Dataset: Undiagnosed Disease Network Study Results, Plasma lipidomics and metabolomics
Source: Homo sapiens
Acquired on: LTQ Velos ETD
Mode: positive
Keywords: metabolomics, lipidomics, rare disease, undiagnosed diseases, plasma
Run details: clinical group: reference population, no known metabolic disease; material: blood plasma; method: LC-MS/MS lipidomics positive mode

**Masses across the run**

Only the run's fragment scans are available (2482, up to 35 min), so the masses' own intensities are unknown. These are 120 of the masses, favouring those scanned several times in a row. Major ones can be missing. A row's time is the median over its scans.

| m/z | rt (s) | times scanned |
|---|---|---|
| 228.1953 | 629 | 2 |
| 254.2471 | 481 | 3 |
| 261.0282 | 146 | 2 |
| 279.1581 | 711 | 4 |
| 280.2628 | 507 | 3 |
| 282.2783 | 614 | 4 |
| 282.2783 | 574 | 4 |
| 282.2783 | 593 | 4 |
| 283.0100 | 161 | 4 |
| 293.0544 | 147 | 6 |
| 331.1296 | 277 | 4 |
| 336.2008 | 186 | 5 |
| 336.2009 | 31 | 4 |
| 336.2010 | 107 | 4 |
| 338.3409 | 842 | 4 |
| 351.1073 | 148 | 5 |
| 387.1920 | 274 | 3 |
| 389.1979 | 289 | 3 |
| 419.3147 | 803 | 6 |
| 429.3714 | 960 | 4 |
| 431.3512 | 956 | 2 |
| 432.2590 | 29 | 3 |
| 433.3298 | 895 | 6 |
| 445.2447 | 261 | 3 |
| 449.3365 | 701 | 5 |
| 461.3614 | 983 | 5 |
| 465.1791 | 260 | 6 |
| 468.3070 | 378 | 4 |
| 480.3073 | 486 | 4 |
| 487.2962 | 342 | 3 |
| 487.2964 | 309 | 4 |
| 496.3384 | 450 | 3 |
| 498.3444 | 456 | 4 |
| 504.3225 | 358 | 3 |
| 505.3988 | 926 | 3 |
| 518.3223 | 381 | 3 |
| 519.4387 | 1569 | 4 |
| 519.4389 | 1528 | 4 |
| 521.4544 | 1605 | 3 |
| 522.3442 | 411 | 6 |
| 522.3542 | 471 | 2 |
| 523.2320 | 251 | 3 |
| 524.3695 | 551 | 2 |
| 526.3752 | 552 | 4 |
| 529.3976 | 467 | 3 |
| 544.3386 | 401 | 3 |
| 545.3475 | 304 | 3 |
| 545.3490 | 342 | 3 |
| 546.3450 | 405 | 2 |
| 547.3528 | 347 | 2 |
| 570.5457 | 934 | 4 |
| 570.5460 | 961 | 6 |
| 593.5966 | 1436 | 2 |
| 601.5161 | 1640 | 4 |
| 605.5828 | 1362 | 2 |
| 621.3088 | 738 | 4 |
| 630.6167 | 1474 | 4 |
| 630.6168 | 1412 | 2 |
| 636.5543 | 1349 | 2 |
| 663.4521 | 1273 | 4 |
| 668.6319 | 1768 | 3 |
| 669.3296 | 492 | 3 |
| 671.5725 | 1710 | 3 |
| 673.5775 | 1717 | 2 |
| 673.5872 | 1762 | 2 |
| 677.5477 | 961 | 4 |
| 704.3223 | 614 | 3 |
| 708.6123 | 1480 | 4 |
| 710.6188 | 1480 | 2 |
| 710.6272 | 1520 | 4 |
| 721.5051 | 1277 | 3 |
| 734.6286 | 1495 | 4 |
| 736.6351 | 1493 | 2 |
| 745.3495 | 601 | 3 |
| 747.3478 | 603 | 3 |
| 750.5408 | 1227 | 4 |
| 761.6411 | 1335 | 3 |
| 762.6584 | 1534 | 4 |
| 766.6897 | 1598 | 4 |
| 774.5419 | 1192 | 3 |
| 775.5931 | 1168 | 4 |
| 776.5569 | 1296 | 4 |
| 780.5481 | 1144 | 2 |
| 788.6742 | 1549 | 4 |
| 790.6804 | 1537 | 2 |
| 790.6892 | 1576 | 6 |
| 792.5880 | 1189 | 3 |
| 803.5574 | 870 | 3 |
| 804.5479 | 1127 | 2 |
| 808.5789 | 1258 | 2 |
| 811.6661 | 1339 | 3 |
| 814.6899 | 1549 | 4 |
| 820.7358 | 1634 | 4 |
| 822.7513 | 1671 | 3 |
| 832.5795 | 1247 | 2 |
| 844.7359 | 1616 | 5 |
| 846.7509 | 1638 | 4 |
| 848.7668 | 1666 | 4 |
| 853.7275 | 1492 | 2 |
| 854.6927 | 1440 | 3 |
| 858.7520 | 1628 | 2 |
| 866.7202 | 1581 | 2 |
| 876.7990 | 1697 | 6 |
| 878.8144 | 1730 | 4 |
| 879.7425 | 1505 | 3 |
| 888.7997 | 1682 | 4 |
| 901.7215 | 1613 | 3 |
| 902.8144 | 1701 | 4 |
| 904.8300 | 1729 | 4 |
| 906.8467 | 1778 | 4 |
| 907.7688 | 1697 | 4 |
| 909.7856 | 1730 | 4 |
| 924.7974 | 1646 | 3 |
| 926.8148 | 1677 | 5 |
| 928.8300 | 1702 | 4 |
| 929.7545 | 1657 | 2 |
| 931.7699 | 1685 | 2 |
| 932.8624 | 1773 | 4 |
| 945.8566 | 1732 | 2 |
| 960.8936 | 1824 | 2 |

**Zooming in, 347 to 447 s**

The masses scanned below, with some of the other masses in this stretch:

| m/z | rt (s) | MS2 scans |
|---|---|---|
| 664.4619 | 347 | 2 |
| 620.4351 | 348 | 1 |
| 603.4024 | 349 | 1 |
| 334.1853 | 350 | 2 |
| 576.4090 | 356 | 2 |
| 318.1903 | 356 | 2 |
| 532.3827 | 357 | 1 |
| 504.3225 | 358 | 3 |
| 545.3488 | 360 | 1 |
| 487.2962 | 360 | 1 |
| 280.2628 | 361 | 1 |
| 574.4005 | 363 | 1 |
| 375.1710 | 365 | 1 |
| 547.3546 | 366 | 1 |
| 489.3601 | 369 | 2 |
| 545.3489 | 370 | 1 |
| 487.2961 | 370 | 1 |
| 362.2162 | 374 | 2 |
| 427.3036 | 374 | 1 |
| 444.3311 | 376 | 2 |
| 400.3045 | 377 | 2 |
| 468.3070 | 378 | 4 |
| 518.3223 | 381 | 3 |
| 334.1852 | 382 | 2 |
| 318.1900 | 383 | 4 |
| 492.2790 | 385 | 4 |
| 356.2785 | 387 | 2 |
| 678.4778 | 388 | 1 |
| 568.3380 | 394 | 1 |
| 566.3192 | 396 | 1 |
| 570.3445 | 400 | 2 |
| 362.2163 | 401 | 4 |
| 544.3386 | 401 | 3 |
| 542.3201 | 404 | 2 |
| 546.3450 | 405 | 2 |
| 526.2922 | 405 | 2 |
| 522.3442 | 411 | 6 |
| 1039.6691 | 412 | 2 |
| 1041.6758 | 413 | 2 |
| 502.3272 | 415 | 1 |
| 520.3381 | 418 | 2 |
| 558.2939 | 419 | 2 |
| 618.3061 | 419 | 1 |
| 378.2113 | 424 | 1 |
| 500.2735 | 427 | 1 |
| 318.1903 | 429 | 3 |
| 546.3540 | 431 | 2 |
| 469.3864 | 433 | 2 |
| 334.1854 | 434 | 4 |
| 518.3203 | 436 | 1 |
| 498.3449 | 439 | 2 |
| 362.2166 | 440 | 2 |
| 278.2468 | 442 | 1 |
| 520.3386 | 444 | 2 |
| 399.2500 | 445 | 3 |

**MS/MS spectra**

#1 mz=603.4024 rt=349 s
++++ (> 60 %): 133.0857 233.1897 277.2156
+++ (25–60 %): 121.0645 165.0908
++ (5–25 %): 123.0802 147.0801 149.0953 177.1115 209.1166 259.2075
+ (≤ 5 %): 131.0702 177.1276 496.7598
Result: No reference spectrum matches. Candidate ion formulas, none certain: C39H55O5+ 0.84; C32H60O8P+ 0.11. Top candidate: [M+H]+ of C39H54O5. Assuming C39H55O5+: peaks explained: 277.2156 C18H29O2+, 233.1897 C16H25O+, 209.1166 C12H17O3+, 177.1276 C12H17O+, 165.0908 C10H13O2+, 149.0953 C10H13O+, 147.0801 C10H11O+, 131.0702 C6H11O3+, 123.0802 C8H11O+, 121.0645 C8H9O+.

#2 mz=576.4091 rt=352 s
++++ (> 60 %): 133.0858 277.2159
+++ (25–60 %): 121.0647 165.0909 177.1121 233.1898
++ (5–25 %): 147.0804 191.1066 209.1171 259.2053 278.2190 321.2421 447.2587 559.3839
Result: Tentatively Anapoe-X-114, CC(C)(C)CC(C)(C)c1ccc(OCCOCCOCCOCCOCCOCCOCCOCCO)cc1 (C30H54O9, [M+NH4]+). (p = 0.61).
Fragment ions: 559.3839 C30H55O9+ loss of NH3 | 447.2587 C22H39O9+ | 277.2159 C18H29O2+ | 259.2053 C18H27O+ | 233.1898 C16H25O+ | 209.1171 C12H17O3+ | 191.1066 C12H15O2+ | 177.1121 C8H17O4+ | 165.0909 C10H13O2+ | 147.0804 C10H11O+ | 133.0858 C6H13O3+ | 121.0647 C8H9O+
Structure candidates for C30H54O9 [M+NH4]+, most likely first: 61% Anapoe-X-114, CC(C)(C)CC(C)(C)c1ccc(OCCOCCOCCOCCOCCOCCOCCOCCO)cc1 | 39% not listed

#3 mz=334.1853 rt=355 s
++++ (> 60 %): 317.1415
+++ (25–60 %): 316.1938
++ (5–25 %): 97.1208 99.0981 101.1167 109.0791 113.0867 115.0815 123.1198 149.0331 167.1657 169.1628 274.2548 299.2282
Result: Composition C15H28NO7+; not identified further. A better scan would help confirm this. Some main peaks are unassigned, so the spectrum may be mixed.

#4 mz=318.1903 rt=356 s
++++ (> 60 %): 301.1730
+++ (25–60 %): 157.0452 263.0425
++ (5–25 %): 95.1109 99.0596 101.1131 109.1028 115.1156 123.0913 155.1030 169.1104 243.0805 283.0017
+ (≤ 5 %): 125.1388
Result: Composition C15H28NO6+; not identified further. A better scan would help confirm this. Some main peaks are unassigned, so the spectrum may be mixed.

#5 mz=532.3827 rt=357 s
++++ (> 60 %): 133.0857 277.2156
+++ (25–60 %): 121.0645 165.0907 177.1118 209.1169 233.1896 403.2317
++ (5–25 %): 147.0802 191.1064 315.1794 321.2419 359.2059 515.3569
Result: Likely CC(C)(C)CC(C)(C)c1ccc(OCCOCCOCCOCCOCCOCCOCCO)cc1 (C28H50O8, [M+NH4]+). (p = 0.73).
Fragment ions: 515.3569 C28H51O8+ loss of NH3 | 403.2317 C20H35O8+ (*c1ccc(OCCOCCOCCOCCOCCOCCOCCO)cc1) | 359.2059 C18H31O7+ | 315.1794 C16H27O6+ | 277.2156 C18H29O2+ (*CCOCCOc1ccc(C(C)(C)CC(C)(C)C)cc1) | 233.1896 C16H25O+ (*CCOc1ccc(C(C)(C)CC(C)(C)C)cc1) | 209.1169 C12H17O3+ | 191.1064 C12H15O2+ | 165.0907 C10H13O2+ | 147.0802 C10H11O+ | 121.0645 C8H9O+
Structure candidates for C28H50O8 [M+NH4]+, most likely first: 73% CC(C)(C)CC(C)(C)c1ccc(OCCOCCOCCOCCOCCOCCOCCO)cc1 | 27% not listed

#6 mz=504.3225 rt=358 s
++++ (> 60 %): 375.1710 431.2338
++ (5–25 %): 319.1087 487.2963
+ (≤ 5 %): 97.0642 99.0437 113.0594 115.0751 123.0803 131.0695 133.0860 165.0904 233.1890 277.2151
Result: Ion formula probably C29H47NO4P+. (p = 0.59).
Fragment ions: 487.2963 C29H44O4P+ loss of NH3 | 431.2338 C25H36O4P+ loss of C4H11N | 375.1710 C21H28O4P+ | 319.1087 C17H20O4P+
Structure candidates for C29H43O4P [M+NH4]+, most likely first: 47% CC(C)(C)c1cc2c(c(C(C)(C)C)c1)OP(=O)(O)Oc1c(cc(C(C)(C)C)cc1C(C)(C)C)C2 | 53% not listed

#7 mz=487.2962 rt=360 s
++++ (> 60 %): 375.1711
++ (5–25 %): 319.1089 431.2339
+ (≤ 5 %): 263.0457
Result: Tentatively CC(C)(C)c1cc2c(c(C(C)(C)C)c1)OP(=O)(O)Oc1c(cc(C(C)(C)C)cc1C(C)(C)C)C2 (C29H43O4P, [M+H]+). (p = 0.54). Likely class: Organic phosphoric acids and derivatives.
Fragment ions: 431.2339 C25H36O4P+ loss of C4H8 | 375.1711 C21H28O4P+ | 319.1089 C17H20O4P+
Structure candidates for C29H43O4P [M+H]+, most likely first: 54% CC(C)(C)c1cc2c(c(C(C)(C)C)c1)OP(=O)(O)Oc1c(cc(C(C)(C)C)cc1C(C)(C)C)C2 | 4% CC(C)(C)c1ccc2c(C(C)(C)C)c1Cc1c(C(C)(C)C)ccc(c1C(C)(C)C)OP(=O)(O)O2 | 4% COP1(=O)Oc2c(cc(C(C)(C)C)cc2C(C)(C)C)-c2cc(C(C)(C)C)cc(C(C)(C)C)c2O1 | 4% CC(C)(C)c1cc2c(c(C(C)(C)C)c1)Cc1c(cc(C(C)(C)C)cc1C(C)(C)C)OP(=O)(O)O2 | 34% not listed

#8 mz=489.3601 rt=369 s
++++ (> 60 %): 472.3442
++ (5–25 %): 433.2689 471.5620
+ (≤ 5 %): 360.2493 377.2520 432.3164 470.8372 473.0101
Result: Ion formula probably C26H50NO7+. What was isolated is the M+1 isotope of that ion.

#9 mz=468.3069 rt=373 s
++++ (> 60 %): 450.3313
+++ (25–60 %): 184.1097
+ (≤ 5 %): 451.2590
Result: Ion formula probably C22H47NO7P+. Some main peaks are unassigned, so the spectrum may be mixed.

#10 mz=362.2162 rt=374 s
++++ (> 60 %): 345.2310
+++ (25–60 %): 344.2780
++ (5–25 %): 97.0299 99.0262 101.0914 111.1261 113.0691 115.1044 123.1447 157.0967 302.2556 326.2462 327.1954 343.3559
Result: Composition C17H32NO7+; not identified further. A better scan would help confirm this.

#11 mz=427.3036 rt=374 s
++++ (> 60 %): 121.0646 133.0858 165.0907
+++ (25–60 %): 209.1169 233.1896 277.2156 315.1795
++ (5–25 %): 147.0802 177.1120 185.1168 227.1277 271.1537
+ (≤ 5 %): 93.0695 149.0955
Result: Tentatively CC(C)(C)CC(C)(C)c1ccc(OCCOCCOCCOCCOCCO)cc1 (C24H42O6, [M+H]+). (p = 0.69). Likely class: Benzene and substituted derivatives.
Fragment ions: 315.1795 C16H27O6+ | 277.2156 C18H29O2+ | 271.1537 C14H23O5+ | 233.1896 C16H25O+ | 227.1277 C12H19O4+ | 209.1169 C12H17O3+ | 185.1168 C10H17O3+ | 165.0907 C10H13O2+ | 147.0802 C10H11O+ | 121.0646 C8H9O+
Structure candidates for C24H42O6 [M+H]+, most likely first: 69% CC(C)(C)CC(C)(C)c1ccc(OCCOCCOCCOCCOCCO)cc1 | 4% CCCCCC(C)(C)c1ccc(OCCOCCOCCOCCOCCO)cc1 | 27% not listed

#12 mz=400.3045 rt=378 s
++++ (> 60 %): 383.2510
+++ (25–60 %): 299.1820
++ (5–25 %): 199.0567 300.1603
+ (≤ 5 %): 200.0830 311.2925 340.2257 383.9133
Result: Ion formula probably C22H42NO5+. A better scan would help confirm this. Some main peaks are unassigned, so the spectrum may be mixed.

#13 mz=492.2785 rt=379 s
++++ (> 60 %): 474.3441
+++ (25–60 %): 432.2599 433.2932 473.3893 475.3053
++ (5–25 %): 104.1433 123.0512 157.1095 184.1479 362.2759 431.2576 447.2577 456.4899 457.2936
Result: Composition C23H42NO10+; not identified further. A better scan would help confirm this.

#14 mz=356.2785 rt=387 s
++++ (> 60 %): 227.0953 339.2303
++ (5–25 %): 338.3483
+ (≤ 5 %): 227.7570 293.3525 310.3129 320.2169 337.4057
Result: Composition C20H38NO4+; not identified further. A better scan would help confirm this. Some main peaks are unassigned, so the spectrum may be mixed.

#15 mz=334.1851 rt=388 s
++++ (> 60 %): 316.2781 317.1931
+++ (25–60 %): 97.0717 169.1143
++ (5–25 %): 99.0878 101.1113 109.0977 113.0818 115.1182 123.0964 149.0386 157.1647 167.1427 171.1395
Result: Composition C15H28NO7+; not identified further. A better scan would help confirm this.

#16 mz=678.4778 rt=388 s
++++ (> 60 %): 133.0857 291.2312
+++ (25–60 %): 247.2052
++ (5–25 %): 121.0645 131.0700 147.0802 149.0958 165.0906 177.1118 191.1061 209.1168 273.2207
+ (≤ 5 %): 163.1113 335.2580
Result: [M+NH4]+ of C35H64O11; a weak lead is CCCCCCCCCc1ccc(OCCOCCOCCOCCOCCOCCOCCOCCOCCOCCO)cc1 or something close to it. (p = 0.53). Likely class: Phenol ethers.
Fragment ions: 335.2580 C21H35O3+ | 291.2312 C19H31O2+ | 273.2207 C19H29O+ | 247.2052 C17H27O+ | 209.1168 C12H17O3+ | 191.1061 C12H15O2+ | 177.1118 C8H17O4+ | 165.0906 C10H13O2+ | 163.1113 C11H15O+ | 149.0958 C10H13O+ | 147.0802 C10H11O+ | 133.0857 C6H13O3+ | 131.0700 C6H11O3+ | 121.0645 C8H9O+
Structure candidates for C35H64O11 [M+NH4]+, most likely first: 34% CCCCCCCCCc1ccc(OCCOCCOCCOCCOCCOCCOCCOCCOCCOCCO)cc1 | 6% CC(C)CC(C)CC(C)c1ccc(OCCOCCOCCOCCOCCOCCOCCOCCOCCOCCO)cc1 | 6% CCC(C)CCC(CC)c1ccc(OCCOCCOCCOCCOCCOCCOCCOCCOCCOCCO)cc1 | 4% CCCCCCC(C)(C)c1ccc(OCCOCCOCCOCCOCCOCCOCCOCCOCCOCCO)cc1 | 3% CC(C)CCCCCCc1ccc(OCCOCCOCCOCCOCCOCCOCCOCCOCCOCCO)cc1 | 47% not listed

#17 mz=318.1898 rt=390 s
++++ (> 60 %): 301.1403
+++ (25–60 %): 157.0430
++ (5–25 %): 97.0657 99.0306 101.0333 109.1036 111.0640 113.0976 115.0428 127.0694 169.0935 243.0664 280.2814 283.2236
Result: Composition C15H28NO6+; not identified further. A better scan would help confirm this.

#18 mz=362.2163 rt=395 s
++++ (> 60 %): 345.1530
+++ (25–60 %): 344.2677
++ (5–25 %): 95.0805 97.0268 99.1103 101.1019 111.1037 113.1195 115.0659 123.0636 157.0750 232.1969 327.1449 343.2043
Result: Composition C17H32NO7+; not identified further. A better scan would help confirm this.

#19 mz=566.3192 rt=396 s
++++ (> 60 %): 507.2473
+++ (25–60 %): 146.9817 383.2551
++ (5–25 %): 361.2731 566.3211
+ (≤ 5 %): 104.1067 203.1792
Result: Probably LPC 20:4, C28H50NO7P, as [M+Na]+. (p = 0.89).
Fragment ions: 566.3211 precursor | 507.2473 C25H41NaO7P+ loss of C3H9N | 361.2731 C23H37O3+ | 146.9817 C2H5NaO4P+

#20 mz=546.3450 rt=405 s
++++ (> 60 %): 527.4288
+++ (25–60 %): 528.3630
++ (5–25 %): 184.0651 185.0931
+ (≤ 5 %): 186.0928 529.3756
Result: Ion formula probably C28H51NO7P+. What was isolated is the M+2 isotope of that ion.

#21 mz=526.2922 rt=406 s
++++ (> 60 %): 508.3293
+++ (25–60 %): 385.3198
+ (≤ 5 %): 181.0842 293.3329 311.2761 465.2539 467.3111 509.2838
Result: Composition C27H45NO7P+; not identified further. A better scan would help confirm this.

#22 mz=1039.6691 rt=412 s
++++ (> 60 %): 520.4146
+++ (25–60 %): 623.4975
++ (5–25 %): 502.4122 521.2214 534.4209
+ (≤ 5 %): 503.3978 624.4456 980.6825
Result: Ion formula probably C52H101N2O14P2+. A better scan would help confirm this. Some main peaks are unassigned, so the spectrum may be mixed.

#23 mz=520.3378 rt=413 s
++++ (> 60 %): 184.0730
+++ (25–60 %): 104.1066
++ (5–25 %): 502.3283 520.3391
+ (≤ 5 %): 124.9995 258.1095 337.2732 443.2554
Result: LPC 18:2, C26H50NO7P, [M+H]+; lysophosphatidylcholine by its class-specific fragments.
Fragment ions: 520.3391 precursor | 502.3283 C26H49NO6P+ loss of H2O | 184.0730 C5H15NO4P+ | 104.1066 C5H14NO+

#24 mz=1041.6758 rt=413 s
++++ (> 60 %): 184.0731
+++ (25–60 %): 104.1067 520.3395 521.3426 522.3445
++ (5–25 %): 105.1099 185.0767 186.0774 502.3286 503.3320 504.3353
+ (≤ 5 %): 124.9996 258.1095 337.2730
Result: Ion formula probably C52H101N2O14P2+. What was isolated is the M+2 isotope of that ion. (p = 0.78)

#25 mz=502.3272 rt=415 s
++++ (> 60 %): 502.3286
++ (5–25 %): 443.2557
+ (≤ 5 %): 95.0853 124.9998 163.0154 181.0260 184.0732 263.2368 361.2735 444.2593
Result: Ion formula probably C26H49NO6P+. (p = 0.88).
Fragment ions: 502.3286 precursor | 443.2557 C23H40O6P+ loss of C3H9N | 361.2735 C23H37O3+ | 184.0732 C5H15NO4P+ | 181.0260 C5H10O5P+ | 163.0154 C5H8O4P+ | 124.9998 C2H6O4P+

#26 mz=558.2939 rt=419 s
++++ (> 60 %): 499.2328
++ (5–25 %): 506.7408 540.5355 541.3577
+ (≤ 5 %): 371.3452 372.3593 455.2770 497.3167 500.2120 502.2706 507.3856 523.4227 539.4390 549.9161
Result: Comes out with scan 23, and the two masses fit one molecule, C26H50NO7P, as [M+H]+ there and [M+K]+ here. So this ion is probably C26H50KNO7P+.

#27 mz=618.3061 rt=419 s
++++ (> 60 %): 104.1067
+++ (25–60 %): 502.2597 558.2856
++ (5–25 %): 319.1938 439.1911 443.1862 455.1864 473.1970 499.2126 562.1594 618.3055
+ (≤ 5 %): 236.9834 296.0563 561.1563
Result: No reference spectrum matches. No confident formula. Precursor loses C2H4O2 to 558.2856. By mass alone: 104.1067 C5H14NO+. Often a marker: 104.1067 (choline); isomers are possible.

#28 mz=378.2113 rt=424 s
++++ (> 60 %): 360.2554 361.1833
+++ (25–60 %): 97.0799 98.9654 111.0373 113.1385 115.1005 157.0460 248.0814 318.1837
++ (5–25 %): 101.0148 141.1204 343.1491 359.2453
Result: Ion formula probably C17H32NO8+. A better scan would help confirm this.

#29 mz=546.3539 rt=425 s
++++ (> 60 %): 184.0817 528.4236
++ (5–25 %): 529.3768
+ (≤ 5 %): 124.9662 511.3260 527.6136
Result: Ion formula probably C28H53NO7P+. A better scan would help confirm this. Some main peaks are unassigned, so the spectrum may be mixed.

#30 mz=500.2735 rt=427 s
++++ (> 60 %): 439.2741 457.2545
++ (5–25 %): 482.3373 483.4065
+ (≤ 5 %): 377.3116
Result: Composition C23H44NNaO7P+; not identified further. A better scan would help confirm this. Some main peaks are unassigned, so the spectrum may be mixed.

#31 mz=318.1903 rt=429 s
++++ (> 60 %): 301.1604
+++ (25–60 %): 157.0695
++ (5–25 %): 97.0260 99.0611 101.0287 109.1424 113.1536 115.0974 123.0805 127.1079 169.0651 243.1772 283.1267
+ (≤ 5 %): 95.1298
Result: Composition C15H28NO6+; not identified further. A better scan would help confirm this.

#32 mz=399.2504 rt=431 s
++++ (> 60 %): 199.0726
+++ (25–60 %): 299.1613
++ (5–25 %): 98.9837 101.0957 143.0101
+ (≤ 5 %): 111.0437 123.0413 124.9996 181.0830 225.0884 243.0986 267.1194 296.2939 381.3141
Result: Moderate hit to Tri(butoxyethyl)phosphate, CCCCOCCOP(=O)(OCCOCCCC)OCCOCCCC; C18H39O7P as [M+H]+. The formula is firmer than the structure.
Fragment ions: 299.1613 C12H28O6P+ | 243.0986 C8H20O6P+ | 225.0884 C8H18O5P+ | 199.0726 C6H16O5P+ | 143.0101 C2H8O5P+ | 124.9996 C2H6O4P+ | 101.0957 C6H13O+ | 98.9837 H4O4P+

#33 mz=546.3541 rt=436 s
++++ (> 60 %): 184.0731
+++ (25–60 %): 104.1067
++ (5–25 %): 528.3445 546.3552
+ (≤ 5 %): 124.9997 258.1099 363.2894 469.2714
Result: Level 3: LPC 20:3 | C28H52NO7P | [M+H]+. The chain is known only by its carbons and double bonds.
Fragment ions: 546.3552 precursor | 528.3445 C28H51NO6P+ loss of H2O | 184.0731 C5H15NO4P+ | 104.1067 C5H14NO+

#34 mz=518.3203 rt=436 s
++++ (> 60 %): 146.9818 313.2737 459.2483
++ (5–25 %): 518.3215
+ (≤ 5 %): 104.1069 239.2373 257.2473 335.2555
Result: Tentatively the lipid LPC 16:0 (C24H50NO7P, [M+Na]+). (p = 0.64).
Fragment ions: 518.3215 precursor | 459.2483 C21H41NaO7P+ loss of C3H9N | 313.2737 C19H37O3+ | 146.9818 C2H5NaO4P+

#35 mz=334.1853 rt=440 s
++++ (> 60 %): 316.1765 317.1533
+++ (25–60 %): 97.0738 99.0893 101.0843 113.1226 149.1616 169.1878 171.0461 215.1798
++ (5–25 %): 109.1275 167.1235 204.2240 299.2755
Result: Composition C15H28NO7+; not identified further. A better scan would help confirm this.

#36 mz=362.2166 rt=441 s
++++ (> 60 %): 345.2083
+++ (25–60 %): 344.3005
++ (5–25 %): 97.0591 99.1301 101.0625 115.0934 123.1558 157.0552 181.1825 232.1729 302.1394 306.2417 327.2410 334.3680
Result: Composition C17H32NO7+; not identified further. A better scan would help confirm this.

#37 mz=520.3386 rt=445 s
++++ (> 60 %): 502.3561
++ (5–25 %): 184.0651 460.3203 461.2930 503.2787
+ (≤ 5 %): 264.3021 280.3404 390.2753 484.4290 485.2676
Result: Composition C26H51NO7P+; not identified further. A better scan would help confirm this. Some main peaks are unassigned, so the spectrum may be mixed.

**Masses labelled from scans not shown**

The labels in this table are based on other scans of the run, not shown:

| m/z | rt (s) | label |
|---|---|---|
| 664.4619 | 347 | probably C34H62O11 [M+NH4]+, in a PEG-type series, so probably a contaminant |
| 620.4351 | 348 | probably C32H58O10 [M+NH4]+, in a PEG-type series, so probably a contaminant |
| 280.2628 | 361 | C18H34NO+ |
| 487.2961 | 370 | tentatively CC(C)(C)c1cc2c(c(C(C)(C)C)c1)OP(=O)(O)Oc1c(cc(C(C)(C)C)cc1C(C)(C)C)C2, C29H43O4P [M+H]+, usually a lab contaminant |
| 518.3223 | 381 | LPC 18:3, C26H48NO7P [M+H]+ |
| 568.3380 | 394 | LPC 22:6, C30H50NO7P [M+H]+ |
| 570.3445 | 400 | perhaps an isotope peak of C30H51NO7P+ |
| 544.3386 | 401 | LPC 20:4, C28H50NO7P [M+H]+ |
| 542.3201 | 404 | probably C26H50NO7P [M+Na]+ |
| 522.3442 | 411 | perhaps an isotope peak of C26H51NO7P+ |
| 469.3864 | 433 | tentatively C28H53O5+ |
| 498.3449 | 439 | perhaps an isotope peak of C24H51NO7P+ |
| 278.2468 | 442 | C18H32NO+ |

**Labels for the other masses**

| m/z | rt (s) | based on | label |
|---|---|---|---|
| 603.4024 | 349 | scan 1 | unlabelled |
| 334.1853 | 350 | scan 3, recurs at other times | probably C15H28NO7+ (the spectrum may be mixed) (perhaps background, or a peak's tail) |
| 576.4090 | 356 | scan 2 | tentatively Anapoe-X-114, C30H54O9 [M+NH4]+, usually a lab contaminant |
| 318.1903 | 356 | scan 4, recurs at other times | probably C15H28NO6+ (the spectrum may be mixed) (perhaps background, or a peak's tail) |
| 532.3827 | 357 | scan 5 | likely CC(C)(C)CC(C)(C)c1ccc(OCCOCCOCCOCCOCCOCCOCCO)cc1, C28H50O8 [M+NH4]+, usually a lab contaminant |
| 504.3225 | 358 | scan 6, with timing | probably [M+NH4]+ of the molecule that gives 487.2962 (C29H43O4P), usually a lab contaminant |
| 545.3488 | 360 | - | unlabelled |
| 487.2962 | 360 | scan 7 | tentatively CC(C)(C)c1cc2c(c(C(C)(C)C)c1)OP(=O)(O)Oc1c(cc(C(C)(C)C)cc1C(C)(C)C)C2, C29H43O4P [M+H]+, usually a lab contaminant |
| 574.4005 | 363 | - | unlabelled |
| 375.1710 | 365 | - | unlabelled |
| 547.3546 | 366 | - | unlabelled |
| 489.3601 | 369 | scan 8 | perhaps an isotope peak of C26H50NO7+ |
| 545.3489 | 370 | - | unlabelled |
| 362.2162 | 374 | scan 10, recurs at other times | probably C17H32NO7+ (perhaps background, or a peak's tail) |
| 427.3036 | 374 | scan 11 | tentatively CC(C)(C)CC(C)(C)c1ccc(OCCOCCOCCOCCOCCO)cc1, C24H42O6 [M+H]+, usually a lab contaminant |
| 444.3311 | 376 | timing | probably [M+NH4]+ of the molecule that gives 427.3036 (tentatively CC(C)(C)CC(C)(C)c1ccc(OCCOCCOCCOCCOCCO)cc1), usually a lab contaminant |
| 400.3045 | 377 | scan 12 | tentatively C22H42NO5+ (the spectrum may be mixed) |
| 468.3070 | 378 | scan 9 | tentatively C22H47NO7P+ (the spectrum may be mixed) |
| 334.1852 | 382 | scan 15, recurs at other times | probably C15H28NO7+ (perhaps background, or a peak's tail) |
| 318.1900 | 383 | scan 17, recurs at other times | probably C15H28NO6+ (perhaps background, or a peak's tail) |
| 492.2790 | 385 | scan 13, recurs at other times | probably C23H42NO10+ (perhaps background, or a peak's tail) |
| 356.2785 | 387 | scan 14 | probably C20H38NO4+ (the spectrum may be mixed) |
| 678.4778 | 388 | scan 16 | tentatively CCCCCCCCCc1ccc(OCCOCCOCCOCCOCCOCCOCCOCCOCCOCCO)cc1 or an isomer, C35H64O11 [M+NH4]+, usually a lab contaminant |
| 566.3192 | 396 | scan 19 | likely LPC 20:4, C28H50NO7P [M+Na]+ |
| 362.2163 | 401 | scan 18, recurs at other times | probably C17H32NO7+ (perhaps background, or a peak's tail) |
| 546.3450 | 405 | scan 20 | perhaps an isotope peak of C28H51NO7P+ |
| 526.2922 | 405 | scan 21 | probably C27H45NO7P+ |
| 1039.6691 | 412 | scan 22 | tentatively C52H101N2O14P2+ (the spectrum may be mixed) |
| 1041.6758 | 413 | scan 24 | perhaps an isotope peak of C52H101N2O14P2+ |
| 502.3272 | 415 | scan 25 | tentatively C26H49NO6P+ |
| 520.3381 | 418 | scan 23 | LPC 18:2, C26H50NO7P [M+H]+ |
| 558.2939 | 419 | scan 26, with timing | probably [M+K]+ of the molecule that gives 520.3381 (LPC 18:2) |
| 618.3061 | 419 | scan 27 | unlabelled |
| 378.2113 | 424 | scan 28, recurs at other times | tentatively C17H32NO8+ (perhaps background, or a peak's tail) |
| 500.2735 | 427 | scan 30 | probably C23H44NNaO7P+ (the spectrum may be mixed) |
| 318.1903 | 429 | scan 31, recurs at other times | probably C15H28NO6+ (perhaps background, or a peak's tail) |
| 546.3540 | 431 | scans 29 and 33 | LPC 20:3, C28H52NO7P [M+H]+ |
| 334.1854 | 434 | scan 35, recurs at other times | probably C15H28NO7+ (perhaps background, or a peak's tail) |
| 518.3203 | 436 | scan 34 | tentatively LPC 16:0, C24H50NO7P [M+Na]+ |
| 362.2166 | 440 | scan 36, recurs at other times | probably C17H32NO7+ (perhaps background, or a peak's tail) |
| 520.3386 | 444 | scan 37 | probably C26H51NO7P+ (the spectrum may be mixed) |
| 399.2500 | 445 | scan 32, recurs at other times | tentatively Tri(butoxyethyl)phosphate or an isomer, C18H39O7P [M+H]+, usually a lab contaminant (perhaps background, or a peak's tail) |

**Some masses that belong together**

- At 360 s, 2 masses probably come from one molecule, tentatively CC(C)(C)c1cc2c(c(C(C)(C)C)c1)OP(=O)(O)Oc1c(cc(C(C)(C)C)cc1C(C)(C)C)C2 (C29H43O4P), usually a lab contaminant: 487.2962 [M+H]+ and 504.3225 [M+NH4]+.
- At 374 s, 2 masses probably come from one molecule, tentatively CC(C)(C)CC(C)(C)c1ccc(OCCOCCOCCOCCOCCO)cc1 (C24H42O6), usually a lab contaminant: 427.3036 [M+H]+ and 444.3311 [M+NH4]+.
- At 418 s, 2 masses probably come from one molecule, LPC 18:2 (C26H50NO7P): 520.3381 [M+H]+ and 558.2939 [M+K]+.